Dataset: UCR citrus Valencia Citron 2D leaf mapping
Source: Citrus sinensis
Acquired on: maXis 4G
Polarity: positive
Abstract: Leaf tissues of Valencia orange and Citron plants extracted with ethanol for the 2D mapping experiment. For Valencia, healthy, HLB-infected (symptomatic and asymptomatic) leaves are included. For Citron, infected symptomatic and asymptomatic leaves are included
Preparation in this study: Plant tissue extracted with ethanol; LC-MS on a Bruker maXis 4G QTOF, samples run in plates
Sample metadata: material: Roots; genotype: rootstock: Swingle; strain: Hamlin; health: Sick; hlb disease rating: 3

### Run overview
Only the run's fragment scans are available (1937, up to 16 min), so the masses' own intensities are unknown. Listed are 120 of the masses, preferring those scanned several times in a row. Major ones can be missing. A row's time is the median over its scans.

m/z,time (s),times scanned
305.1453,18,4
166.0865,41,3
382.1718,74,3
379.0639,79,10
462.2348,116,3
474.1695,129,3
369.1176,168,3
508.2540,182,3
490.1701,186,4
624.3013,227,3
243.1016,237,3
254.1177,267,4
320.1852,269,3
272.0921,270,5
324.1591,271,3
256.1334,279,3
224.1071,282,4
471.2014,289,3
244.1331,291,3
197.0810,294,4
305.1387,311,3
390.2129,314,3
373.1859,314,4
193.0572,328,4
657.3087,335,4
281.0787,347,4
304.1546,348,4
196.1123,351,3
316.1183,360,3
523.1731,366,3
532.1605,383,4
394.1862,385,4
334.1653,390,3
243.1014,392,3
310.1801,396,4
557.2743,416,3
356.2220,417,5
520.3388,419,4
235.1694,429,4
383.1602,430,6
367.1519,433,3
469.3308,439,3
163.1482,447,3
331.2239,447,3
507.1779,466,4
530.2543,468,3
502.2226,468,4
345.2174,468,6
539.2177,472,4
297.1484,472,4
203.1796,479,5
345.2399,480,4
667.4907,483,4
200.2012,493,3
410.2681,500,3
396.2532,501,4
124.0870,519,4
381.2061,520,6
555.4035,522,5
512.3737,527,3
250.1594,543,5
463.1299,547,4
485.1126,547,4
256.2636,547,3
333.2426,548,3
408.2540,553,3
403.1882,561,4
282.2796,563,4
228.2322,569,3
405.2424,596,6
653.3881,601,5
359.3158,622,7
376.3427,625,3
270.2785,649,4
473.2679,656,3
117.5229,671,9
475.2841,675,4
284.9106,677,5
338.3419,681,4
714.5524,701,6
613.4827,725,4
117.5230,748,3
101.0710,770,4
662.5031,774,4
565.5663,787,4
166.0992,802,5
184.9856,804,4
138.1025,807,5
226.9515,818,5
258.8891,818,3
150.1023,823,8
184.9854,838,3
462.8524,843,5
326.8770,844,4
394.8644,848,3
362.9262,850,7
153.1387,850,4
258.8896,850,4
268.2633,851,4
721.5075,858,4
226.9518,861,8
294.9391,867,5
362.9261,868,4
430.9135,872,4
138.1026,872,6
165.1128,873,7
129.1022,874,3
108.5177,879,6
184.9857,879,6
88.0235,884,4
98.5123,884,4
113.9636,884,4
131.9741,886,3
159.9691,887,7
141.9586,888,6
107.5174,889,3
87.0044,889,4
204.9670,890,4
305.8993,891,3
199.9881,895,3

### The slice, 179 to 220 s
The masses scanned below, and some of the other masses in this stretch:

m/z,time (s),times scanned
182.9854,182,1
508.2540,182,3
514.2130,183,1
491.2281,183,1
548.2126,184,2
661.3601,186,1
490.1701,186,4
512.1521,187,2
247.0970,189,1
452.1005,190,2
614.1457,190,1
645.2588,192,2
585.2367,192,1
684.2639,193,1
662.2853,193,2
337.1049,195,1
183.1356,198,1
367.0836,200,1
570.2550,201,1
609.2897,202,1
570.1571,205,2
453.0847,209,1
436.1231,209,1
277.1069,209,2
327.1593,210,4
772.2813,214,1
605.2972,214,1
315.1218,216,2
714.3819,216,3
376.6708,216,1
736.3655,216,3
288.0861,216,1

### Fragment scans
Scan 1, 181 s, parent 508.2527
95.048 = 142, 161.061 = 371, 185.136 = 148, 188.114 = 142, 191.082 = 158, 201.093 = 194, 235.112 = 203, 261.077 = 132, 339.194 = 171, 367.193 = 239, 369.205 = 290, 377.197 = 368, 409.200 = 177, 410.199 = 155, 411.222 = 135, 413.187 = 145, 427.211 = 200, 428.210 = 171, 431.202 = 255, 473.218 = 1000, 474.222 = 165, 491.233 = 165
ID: Best ion formula, uncertain: C26H38NO9+.
Fragment ions:
473.218 = C26H33O8+ (H2O + NH3 lost)
431.202 = C24H31O7+ (C2H7NO2 lost)
428.210 = C24H30NO6+
427.211 = C25H31O6+
410.199 = C24H28NO5+
409.200 = C25H29O5+
377.197 = C21H29O6+
369.205 = C23H29O4+
339.194 = C22H27O3+
261.077 = C14H13O5+
235.112 = C17H15O+
161.061 = C10H9O2+
95.048 = C6H7O+

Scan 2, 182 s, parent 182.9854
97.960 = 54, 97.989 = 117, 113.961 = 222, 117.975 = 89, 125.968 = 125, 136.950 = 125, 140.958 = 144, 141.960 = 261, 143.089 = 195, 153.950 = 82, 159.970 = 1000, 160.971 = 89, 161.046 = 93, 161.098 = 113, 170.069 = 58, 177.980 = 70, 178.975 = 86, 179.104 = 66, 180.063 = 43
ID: Reads as inorganic or metal-containing ion. This scan alone may not settle the call.

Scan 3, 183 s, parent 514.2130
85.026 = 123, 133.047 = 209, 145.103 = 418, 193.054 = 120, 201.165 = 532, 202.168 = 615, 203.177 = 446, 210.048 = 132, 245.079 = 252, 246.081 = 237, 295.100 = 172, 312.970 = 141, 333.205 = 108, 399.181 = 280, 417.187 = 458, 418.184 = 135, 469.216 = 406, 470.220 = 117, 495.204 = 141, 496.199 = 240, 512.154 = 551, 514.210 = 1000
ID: Best ion formula, uncertain: C26H34NaO9+. The selected precursor is its M+1 isotope peak.

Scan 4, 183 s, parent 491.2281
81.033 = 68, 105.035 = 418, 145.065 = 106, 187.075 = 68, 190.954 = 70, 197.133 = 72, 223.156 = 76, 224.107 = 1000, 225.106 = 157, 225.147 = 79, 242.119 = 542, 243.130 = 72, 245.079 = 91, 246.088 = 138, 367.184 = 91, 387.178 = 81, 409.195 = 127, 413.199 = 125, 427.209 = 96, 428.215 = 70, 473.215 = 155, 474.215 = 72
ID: Best ion formula, uncertain: C27H31N4O5+.
Fragment ions:
473.215 = C27H29N4O4+ (H2O lost)
413.199 = C25H25N4O2+ (C2H6O3 lost)
246.088 = C12H12N3O3+
242.119 = C15H16NO2+
225.147 = C13H21O3+
224.107 = C15H14NO+
197.133 = C15H17+
187.075 = C12H11O2+
145.065 = C10H9O+
105.035 = C7H5O+
81.033 = C5H5O+

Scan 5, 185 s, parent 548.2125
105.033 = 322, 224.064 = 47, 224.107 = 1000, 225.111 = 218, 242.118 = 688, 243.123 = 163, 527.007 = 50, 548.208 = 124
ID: Best ion formula, uncertain: C27H34NO11+. This scan alone may not settle the call.
Fragment ions:
548.208 = precursor
242.118 = C15H16NO2+
224.107 = C15H14NO+
105.033 = C7H5O+

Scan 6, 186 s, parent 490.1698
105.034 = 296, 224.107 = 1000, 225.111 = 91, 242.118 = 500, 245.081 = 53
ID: Best ion formula, uncertain: C24H28NO10+.
Fragment ions:
245.081 = C14H13O4+
242.118 = C15H16NO2+
224.107 = C15H14NO+
105.034 = C7H5O+

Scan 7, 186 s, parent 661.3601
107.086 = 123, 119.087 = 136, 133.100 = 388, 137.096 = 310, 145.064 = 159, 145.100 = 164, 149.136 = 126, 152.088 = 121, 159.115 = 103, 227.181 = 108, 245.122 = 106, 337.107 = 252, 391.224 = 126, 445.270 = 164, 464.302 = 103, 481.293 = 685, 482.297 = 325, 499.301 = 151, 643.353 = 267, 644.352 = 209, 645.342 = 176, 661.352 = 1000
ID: Best ion formula, uncertain: C36H53O11+. This scan alone may not settle the call.
Fragment ions:
661.352 = precursor
499.301 = C30H43O6+
481.293 = C30H41O5+
391.224 = C26H31O3+
337.107 = C20H17O5+
227.181 = C17H23+
145.100 = C11H13+
145.064 = C10H9O+
137.096 = C9H13O+
133.100 = C10H13+
107.086 = C8H11+

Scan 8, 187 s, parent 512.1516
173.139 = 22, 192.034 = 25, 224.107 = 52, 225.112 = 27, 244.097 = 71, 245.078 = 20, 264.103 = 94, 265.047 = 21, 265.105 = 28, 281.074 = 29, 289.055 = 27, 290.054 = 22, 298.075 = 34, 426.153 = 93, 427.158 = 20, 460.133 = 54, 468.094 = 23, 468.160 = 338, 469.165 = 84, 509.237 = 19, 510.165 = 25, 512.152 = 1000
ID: Likely formula C24H27NO10 ([M+Na]+, ion C24H27NNaO10+).
Fragment ions:
512.152 = precursor
468.160 = C23H27NNaO8+ (CO2 lost)
468.094 = C21H19NNaO10+ (C3H8 lost)
265.047 = C14H10NaO4+
264.103 = C17H14NO2+
245.078 = C12H14NaO4+
244.097 = C14H14NO3+
225.112 = C12H17O4+
224.107 = C15H14NO+

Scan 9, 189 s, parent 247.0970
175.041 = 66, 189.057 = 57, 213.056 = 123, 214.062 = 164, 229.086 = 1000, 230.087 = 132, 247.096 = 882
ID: [M+H]+ of C14H14O4; best candidate, uncertain: Marmesin, CC(C)(O)C1Cc2cc3ccc(=O)oc3cc2O1. Likely class: Coumarins and derivatives.
Candidates for C14H14O4 [M+H]+, with the chance of each:
0.65 Marmesin, CC(C)(O)C1Cc2cc3ccc(=O)oc3cc2O1
0.09 Aegelinol, CC1(C)Oc2cc3oc(=O)ccc3cc2CC1O
0.03 CC(C)(O)C1COc2cc3oc(=O)ccc3cc21
0.23 not listed
Fragment ions:
247.096 = precursor
229.086 = C14H13O3+ (H2O lost)
213.056 = C13H9O3+

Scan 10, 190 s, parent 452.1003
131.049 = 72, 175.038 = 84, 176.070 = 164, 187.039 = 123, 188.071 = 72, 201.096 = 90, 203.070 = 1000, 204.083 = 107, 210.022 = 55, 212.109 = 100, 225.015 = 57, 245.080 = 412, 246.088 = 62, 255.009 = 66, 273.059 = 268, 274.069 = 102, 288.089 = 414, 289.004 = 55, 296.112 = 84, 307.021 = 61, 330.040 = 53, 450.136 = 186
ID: Ranked ion formulas (unconfirmed): C20H24NO7P2+, score 0.09. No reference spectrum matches.

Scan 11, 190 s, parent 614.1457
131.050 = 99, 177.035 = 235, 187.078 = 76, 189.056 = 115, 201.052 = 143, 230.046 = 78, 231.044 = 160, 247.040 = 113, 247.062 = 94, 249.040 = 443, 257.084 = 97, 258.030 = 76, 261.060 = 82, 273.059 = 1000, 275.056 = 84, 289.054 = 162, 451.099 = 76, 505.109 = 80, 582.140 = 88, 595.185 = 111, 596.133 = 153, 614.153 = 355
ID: Neutral losses: H2O to 596.133. Ranked ion formulas (unconfirmed): C27H29NNaO14+, score 0.13. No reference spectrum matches.

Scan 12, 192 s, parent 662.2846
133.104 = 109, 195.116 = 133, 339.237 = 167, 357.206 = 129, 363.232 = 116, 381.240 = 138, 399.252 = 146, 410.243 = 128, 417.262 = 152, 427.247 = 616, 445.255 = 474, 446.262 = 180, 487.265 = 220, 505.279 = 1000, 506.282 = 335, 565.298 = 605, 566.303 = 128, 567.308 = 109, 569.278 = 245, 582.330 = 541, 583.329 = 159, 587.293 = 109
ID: Best ion formula, uncertain: C30H48NO13S+.
Fragment ions:
582.330 = C30H48NO10+ (SO3 lost)
569.278 = C29H45O9S+ (CH3NO4 lost)
565.298 = C30H45O10+ (H3NO3S lost)
487.265 = C28H39O7+
445.255 = C26H37O6+
427.247 = C26H35O5+
399.252 = C25H35O4+
381.240 = C25H33O3+
195.116 = C15H15+
133.104 = C7H17S+

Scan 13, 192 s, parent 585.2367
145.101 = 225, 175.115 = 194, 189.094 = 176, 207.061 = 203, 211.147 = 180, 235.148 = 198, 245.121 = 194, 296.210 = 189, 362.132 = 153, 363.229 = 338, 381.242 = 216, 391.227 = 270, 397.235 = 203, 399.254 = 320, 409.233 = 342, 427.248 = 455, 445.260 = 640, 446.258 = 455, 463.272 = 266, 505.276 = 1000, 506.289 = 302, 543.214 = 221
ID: Best ion formula, uncertain: C26H42NaO11S+. This scan alone may not settle the call.
Fragment ions:
505.276 = C26H42NaO8+ (SO3 lost)
245.121 = C12H21O3S+
207.061 = C9H12NaO4+
189.094 = C9H17O2S+
175.115 = C9H19OS+
145.101 = C11H13+

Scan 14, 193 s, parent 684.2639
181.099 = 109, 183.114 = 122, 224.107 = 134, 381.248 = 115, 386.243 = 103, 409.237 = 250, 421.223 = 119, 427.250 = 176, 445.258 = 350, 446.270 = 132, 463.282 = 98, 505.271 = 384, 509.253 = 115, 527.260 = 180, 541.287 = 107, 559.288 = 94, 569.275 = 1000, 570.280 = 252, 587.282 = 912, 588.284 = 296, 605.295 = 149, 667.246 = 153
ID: Best ion formula, uncertain: C30H47NNaO13S+. This ion alone may not settle the call.
Fragment ions:
605.295 = C30H46NaO11+ (HNO2S lost)
587.282 = C30H44NaO10+ (H3NO3S lost)

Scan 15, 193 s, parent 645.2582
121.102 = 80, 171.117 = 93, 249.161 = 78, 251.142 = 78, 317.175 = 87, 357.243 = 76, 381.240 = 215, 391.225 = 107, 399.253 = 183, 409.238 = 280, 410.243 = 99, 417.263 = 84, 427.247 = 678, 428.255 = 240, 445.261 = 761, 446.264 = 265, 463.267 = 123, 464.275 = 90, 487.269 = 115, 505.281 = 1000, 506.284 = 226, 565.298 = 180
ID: Likely formula C30H44O13S ([M+H]+, ion C30H45O13S+).
Fragment ions:
565.298 = C30H45O10+ (SO3 lost)
463.267 = C26H39O7+
381.240 = C25H33O3+
251.142 = C18H19O+
171.117 = C13H15+
121.102 = C9H13+

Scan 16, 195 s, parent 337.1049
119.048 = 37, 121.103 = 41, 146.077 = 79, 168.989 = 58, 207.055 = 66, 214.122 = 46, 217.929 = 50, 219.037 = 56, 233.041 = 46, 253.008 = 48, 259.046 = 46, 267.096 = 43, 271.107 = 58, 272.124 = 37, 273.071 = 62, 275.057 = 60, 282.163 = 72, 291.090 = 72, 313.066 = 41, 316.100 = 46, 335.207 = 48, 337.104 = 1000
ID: Best ion formula, uncertain: C20H17O5+. This scan alone may not settle the call.

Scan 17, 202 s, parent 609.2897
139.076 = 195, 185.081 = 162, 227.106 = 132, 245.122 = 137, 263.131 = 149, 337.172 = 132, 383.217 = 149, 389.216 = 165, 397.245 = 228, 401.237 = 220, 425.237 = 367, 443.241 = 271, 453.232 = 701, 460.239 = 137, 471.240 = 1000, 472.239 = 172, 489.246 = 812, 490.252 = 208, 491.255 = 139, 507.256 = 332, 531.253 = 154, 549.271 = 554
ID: Best ion formula, uncertain: C31H45O12+. This scan alone may not settle the call.
Fragment ions:
549.271 = C29H41O10+ (C2H4O2 lost)
507.256 = C27H39O9+
489.246 = C27H37O8+
453.232 = C20H37O11+
443.241 = C26H35O6+
425.237 = C19H37O10+
401.237 = C17H37O10+
397.245 = C18H37O9+
389.216 = C19H33O8+
227.106 = C15H15O2+
185.081 = C9H13O4+
139.076 = C8H11O2+

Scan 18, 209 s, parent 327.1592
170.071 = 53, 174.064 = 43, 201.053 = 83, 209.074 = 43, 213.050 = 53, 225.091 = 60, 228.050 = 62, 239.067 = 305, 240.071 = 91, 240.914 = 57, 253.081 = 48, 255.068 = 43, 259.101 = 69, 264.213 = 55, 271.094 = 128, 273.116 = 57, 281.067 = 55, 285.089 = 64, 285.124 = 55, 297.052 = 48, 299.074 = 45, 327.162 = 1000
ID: Best ion formula, uncertain: C20H23O4+.

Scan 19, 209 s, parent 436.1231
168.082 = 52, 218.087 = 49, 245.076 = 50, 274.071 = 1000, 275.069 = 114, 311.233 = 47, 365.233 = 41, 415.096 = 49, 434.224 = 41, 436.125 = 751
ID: Composition C20H22NO10+; not identified further. Likely class: Organooxygen compounds. This scan alone may not settle the call.
Fragment ions:
436.125 = precursor
275.069 = C18H11O3+
274.071 = C14H12NO5+
168.082 = C12H10N+

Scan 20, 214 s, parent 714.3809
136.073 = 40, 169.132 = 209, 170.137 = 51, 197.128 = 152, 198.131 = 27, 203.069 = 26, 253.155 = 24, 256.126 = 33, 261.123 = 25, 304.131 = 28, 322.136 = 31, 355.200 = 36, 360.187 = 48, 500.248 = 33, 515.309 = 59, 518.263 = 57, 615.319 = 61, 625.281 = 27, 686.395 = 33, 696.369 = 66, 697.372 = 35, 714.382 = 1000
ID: Likely formula C35H51N7O9 ([M+H]+, ion C35H52N7O9+). Likely class: Carboxylic acids and derivatives. This scan alone may not settle the call.
Candidates for C35H51N7O9 [M+H]+, with the chance of each:
0.19 CC(C)C1NC(=O)C2CCCN2C(=O)C(C(C)C)NC(=O)C2CCCN2C(=O)C(C(C)O)NC(=O)CNC(=O)C(Cc2ccc(O)cc2)NC1=O (in silico)
0.81 not listed
Fragment ions:
714.382 = precursor
696.369 = C35H50N7O8+ (H2O lost)
625.281 = C32H41N4O9+ (C3H11N3 lost)
615.319 = C30H43N6O8+ (C5H9NO lost)
360.187 = C14H26N5O6+
261.123 = C14H17N2O3+
256.126 = C6H18N5O6+
253.155 = C13H21N2O3+
197.128 = C10H17N2O2+

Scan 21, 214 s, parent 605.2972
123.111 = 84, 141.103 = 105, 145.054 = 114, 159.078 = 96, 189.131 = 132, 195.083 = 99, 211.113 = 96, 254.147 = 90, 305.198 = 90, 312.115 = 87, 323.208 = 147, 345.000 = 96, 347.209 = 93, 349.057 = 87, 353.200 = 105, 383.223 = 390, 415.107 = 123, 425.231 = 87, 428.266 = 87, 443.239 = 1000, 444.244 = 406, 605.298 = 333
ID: Best ion formula, uncertain: C32H45O11+. This scan alone may not settle the call.
Candidates for C32H44O11 [M+H]+, with the chance of each:
0.14 CC(=O)OC1C(c2ccc(=O)oc2)C2(C)CCC3C(CCC4CC(OC5OC(CO)C(O)C(O)C5O)CCC43C)C23OC13
0.04 CC(=O)OC1CC2(O)C3CCC4=CC(OC5OC(CO)C(O)C(O)C5O)CCC4(C)C3CCC2(C)C1c1ccc(=O)oc1
0.82 not listed
Fragment ions:
605.298 = precursor
443.239 = C26H35O6+
425.231 = C26H33O5+
383.223 = C24H31O4+
349.057 = C16H13O9+
347.209 = C17H31O7+
323.208 = C15H31O7+
305.198 = C15H29O6+
211.113 = C15H15O+

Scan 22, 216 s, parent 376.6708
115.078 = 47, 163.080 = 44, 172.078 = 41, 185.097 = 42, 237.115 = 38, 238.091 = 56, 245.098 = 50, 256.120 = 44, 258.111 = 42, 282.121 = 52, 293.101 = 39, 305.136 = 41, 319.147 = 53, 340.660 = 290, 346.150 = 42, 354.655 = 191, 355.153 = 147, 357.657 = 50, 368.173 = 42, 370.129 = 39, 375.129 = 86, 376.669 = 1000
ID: Reads as inorganic or metal-containing ion. This scan alone may not settle the call.

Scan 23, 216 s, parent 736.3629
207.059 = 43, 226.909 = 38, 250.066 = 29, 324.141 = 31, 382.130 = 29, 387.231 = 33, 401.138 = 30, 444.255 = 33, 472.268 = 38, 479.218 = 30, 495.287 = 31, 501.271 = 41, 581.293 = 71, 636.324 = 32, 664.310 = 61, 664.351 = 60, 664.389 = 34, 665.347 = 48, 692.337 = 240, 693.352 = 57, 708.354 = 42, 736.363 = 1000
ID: Elutes with scan 20, and the two masses fit one molecule, C35H51N7O9, as [M+H]+ there and [M+Na]+ here. The ion is then C35H51N7NaO9+.
Fragment ions:
736.363 = precursor
665.347 = C34H50N4NaO8+ (CHN3O lost)

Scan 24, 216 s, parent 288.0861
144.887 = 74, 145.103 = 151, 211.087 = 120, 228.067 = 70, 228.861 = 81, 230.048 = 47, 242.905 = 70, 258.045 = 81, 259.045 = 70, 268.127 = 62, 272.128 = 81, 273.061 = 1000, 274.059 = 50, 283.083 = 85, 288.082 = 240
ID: Likely formula C15H13NO5 ([M+H]+, ion C15H14NO5+). This scan alone may not settle the call.
Fragment ions:
228.067 = C13H10NO3+ (C2H4O2 lost)

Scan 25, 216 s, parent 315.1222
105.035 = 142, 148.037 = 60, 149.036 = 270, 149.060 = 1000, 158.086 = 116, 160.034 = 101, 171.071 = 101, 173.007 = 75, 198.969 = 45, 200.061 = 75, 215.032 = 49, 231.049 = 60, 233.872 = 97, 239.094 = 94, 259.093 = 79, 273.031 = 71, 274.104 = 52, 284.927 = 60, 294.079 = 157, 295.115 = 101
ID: [M+H]+ of C18H18O5; best candidate, uncertain: Diethylene glycol dibenzoate, O=C(OCCOCCOC(=O)c1ccccc1)c1ccccc1.
Candidates for C18H18O5 [M+H]+, with the chance of each:
0.56 Diethylene glycol dibenzoate, O=C(OCCOCCOC(=O)c1ccccc1)c1ccccc1
0.44 not listed
Fragment ions:
149.060 = C9H9O2+

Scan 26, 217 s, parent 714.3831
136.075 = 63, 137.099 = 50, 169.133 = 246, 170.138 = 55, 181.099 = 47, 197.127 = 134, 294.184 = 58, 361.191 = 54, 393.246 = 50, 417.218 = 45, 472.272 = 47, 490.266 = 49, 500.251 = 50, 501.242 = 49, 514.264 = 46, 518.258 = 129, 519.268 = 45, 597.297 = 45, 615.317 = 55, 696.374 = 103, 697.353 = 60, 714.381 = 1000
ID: Likely formula C35H51N7O9 ([M+H]+, ion C35H52N7O9+). Likely class: Carboxylic acids and derivatives. This scan alone may not settle the call.
Candidates for C35H51N7O9 [M+H]+, with the chance of each:
0.19 CC(C)C1NC(=O)C2CCCN2C(=O)C(C(C)C)NC(=O)C2CCCN2C(=O)C(C(C)O)NC(=O)CNC(=O)C(Cc2ccc(O)cc2)NC1=O (in silico)
0.81 not listed
Fragment ions:
714.381 = precursor
697.353 = C35H49N6O9+ (NH3 lost)
696.374 = C35H50N7O8+ (H2O lost)
615.317 = C30H43N6O8+ (C5H9NO lost)
597.297 = C30H41N6O7+
500.251 = C25H34N5O6+
417.218 = C26H29N2O3+
169.133 = C9H17N2O+
136.075 = C8H10NO+

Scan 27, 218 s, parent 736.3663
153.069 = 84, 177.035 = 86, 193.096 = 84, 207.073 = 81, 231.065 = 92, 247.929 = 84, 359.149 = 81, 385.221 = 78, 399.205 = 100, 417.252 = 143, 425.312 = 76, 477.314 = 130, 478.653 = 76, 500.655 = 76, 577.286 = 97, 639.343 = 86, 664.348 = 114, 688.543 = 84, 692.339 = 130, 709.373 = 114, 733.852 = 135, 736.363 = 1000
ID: Elutes with scan 20, and the two masses fit one molecule, C35H51N7O9, as [M+H]+ there and [M+Na]+ here. The ion is then C35H51N7NaO9+.

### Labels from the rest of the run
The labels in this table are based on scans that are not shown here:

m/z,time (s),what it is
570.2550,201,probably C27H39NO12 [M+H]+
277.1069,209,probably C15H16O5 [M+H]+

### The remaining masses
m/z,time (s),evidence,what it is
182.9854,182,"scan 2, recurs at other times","probably an inorganic or metal-containing ion (perhaps background, or a peak's tail)"
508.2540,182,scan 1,tentatively C26H38NO9+
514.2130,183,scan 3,perhaps an isotope peak of C26H34NaO9+
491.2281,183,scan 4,tentatively C27H31N4O5+
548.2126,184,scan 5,tentatively C27H34NO11+
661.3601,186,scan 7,tentatively C36H53O11+
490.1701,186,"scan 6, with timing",probably [M+H]+ of the molecule that gives 512.1521 (C24H27NO10)
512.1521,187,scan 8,probably C24H27NO10 [M+Na]+
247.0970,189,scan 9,"tentatively Marmesin, C14H14O4 [M+H]+"
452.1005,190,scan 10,not assigned
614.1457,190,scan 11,not assigned
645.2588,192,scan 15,probably C30H44O13S [M+H]+
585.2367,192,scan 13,tentatively C26H42NaO11S+
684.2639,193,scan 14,tentatively C30H47NNaO13S+
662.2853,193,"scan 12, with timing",probably [M+NH4]+ of the molecule that gives 645.2588 (C30H44O13S)
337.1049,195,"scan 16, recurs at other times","tentatively C20H17O5+ (perhaps background, or a peak's tail)"
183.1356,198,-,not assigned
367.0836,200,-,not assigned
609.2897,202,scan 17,tentatively C31H45O12+
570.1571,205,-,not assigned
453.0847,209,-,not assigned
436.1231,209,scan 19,probably C20H22NO10+
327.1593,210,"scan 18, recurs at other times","tentatively C20H23O4+ (perhaps background, or a peak's tail)"
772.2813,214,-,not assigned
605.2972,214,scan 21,tentatively C32H45O11+
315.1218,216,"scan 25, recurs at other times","tentatively Diethylene glycol dibenzoate, C18H18O5 [M+H]+, usually a lab contaminant (perhaps background, or a peak's tail)"
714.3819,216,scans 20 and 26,probably C35H51N7O9 [M+H]+
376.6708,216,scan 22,probably an inorganic or metal-containing ion
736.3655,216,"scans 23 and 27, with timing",probably [M+Na]+ of the molecule that gives 714.3819 (C35H51N7O9)
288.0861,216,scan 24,probably C15H13NO5 [M+H]+

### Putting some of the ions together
- At 187 s, 2 masses probably come from one molecule, C24H27NO10: 512.1521 [M+Na]+ and 490.1701 [M+H]+.
- At 192 s, 2 masses probably come from one molecule, C30H44O13S: 645.2588 [M+H]+ and 662.2853 [M+NH4]+.
- At 216 s, 2 masses probably come from one molecule, C35H51N7O9: 714.3819 [M+H]+ and 736.3655 [M+Na]+.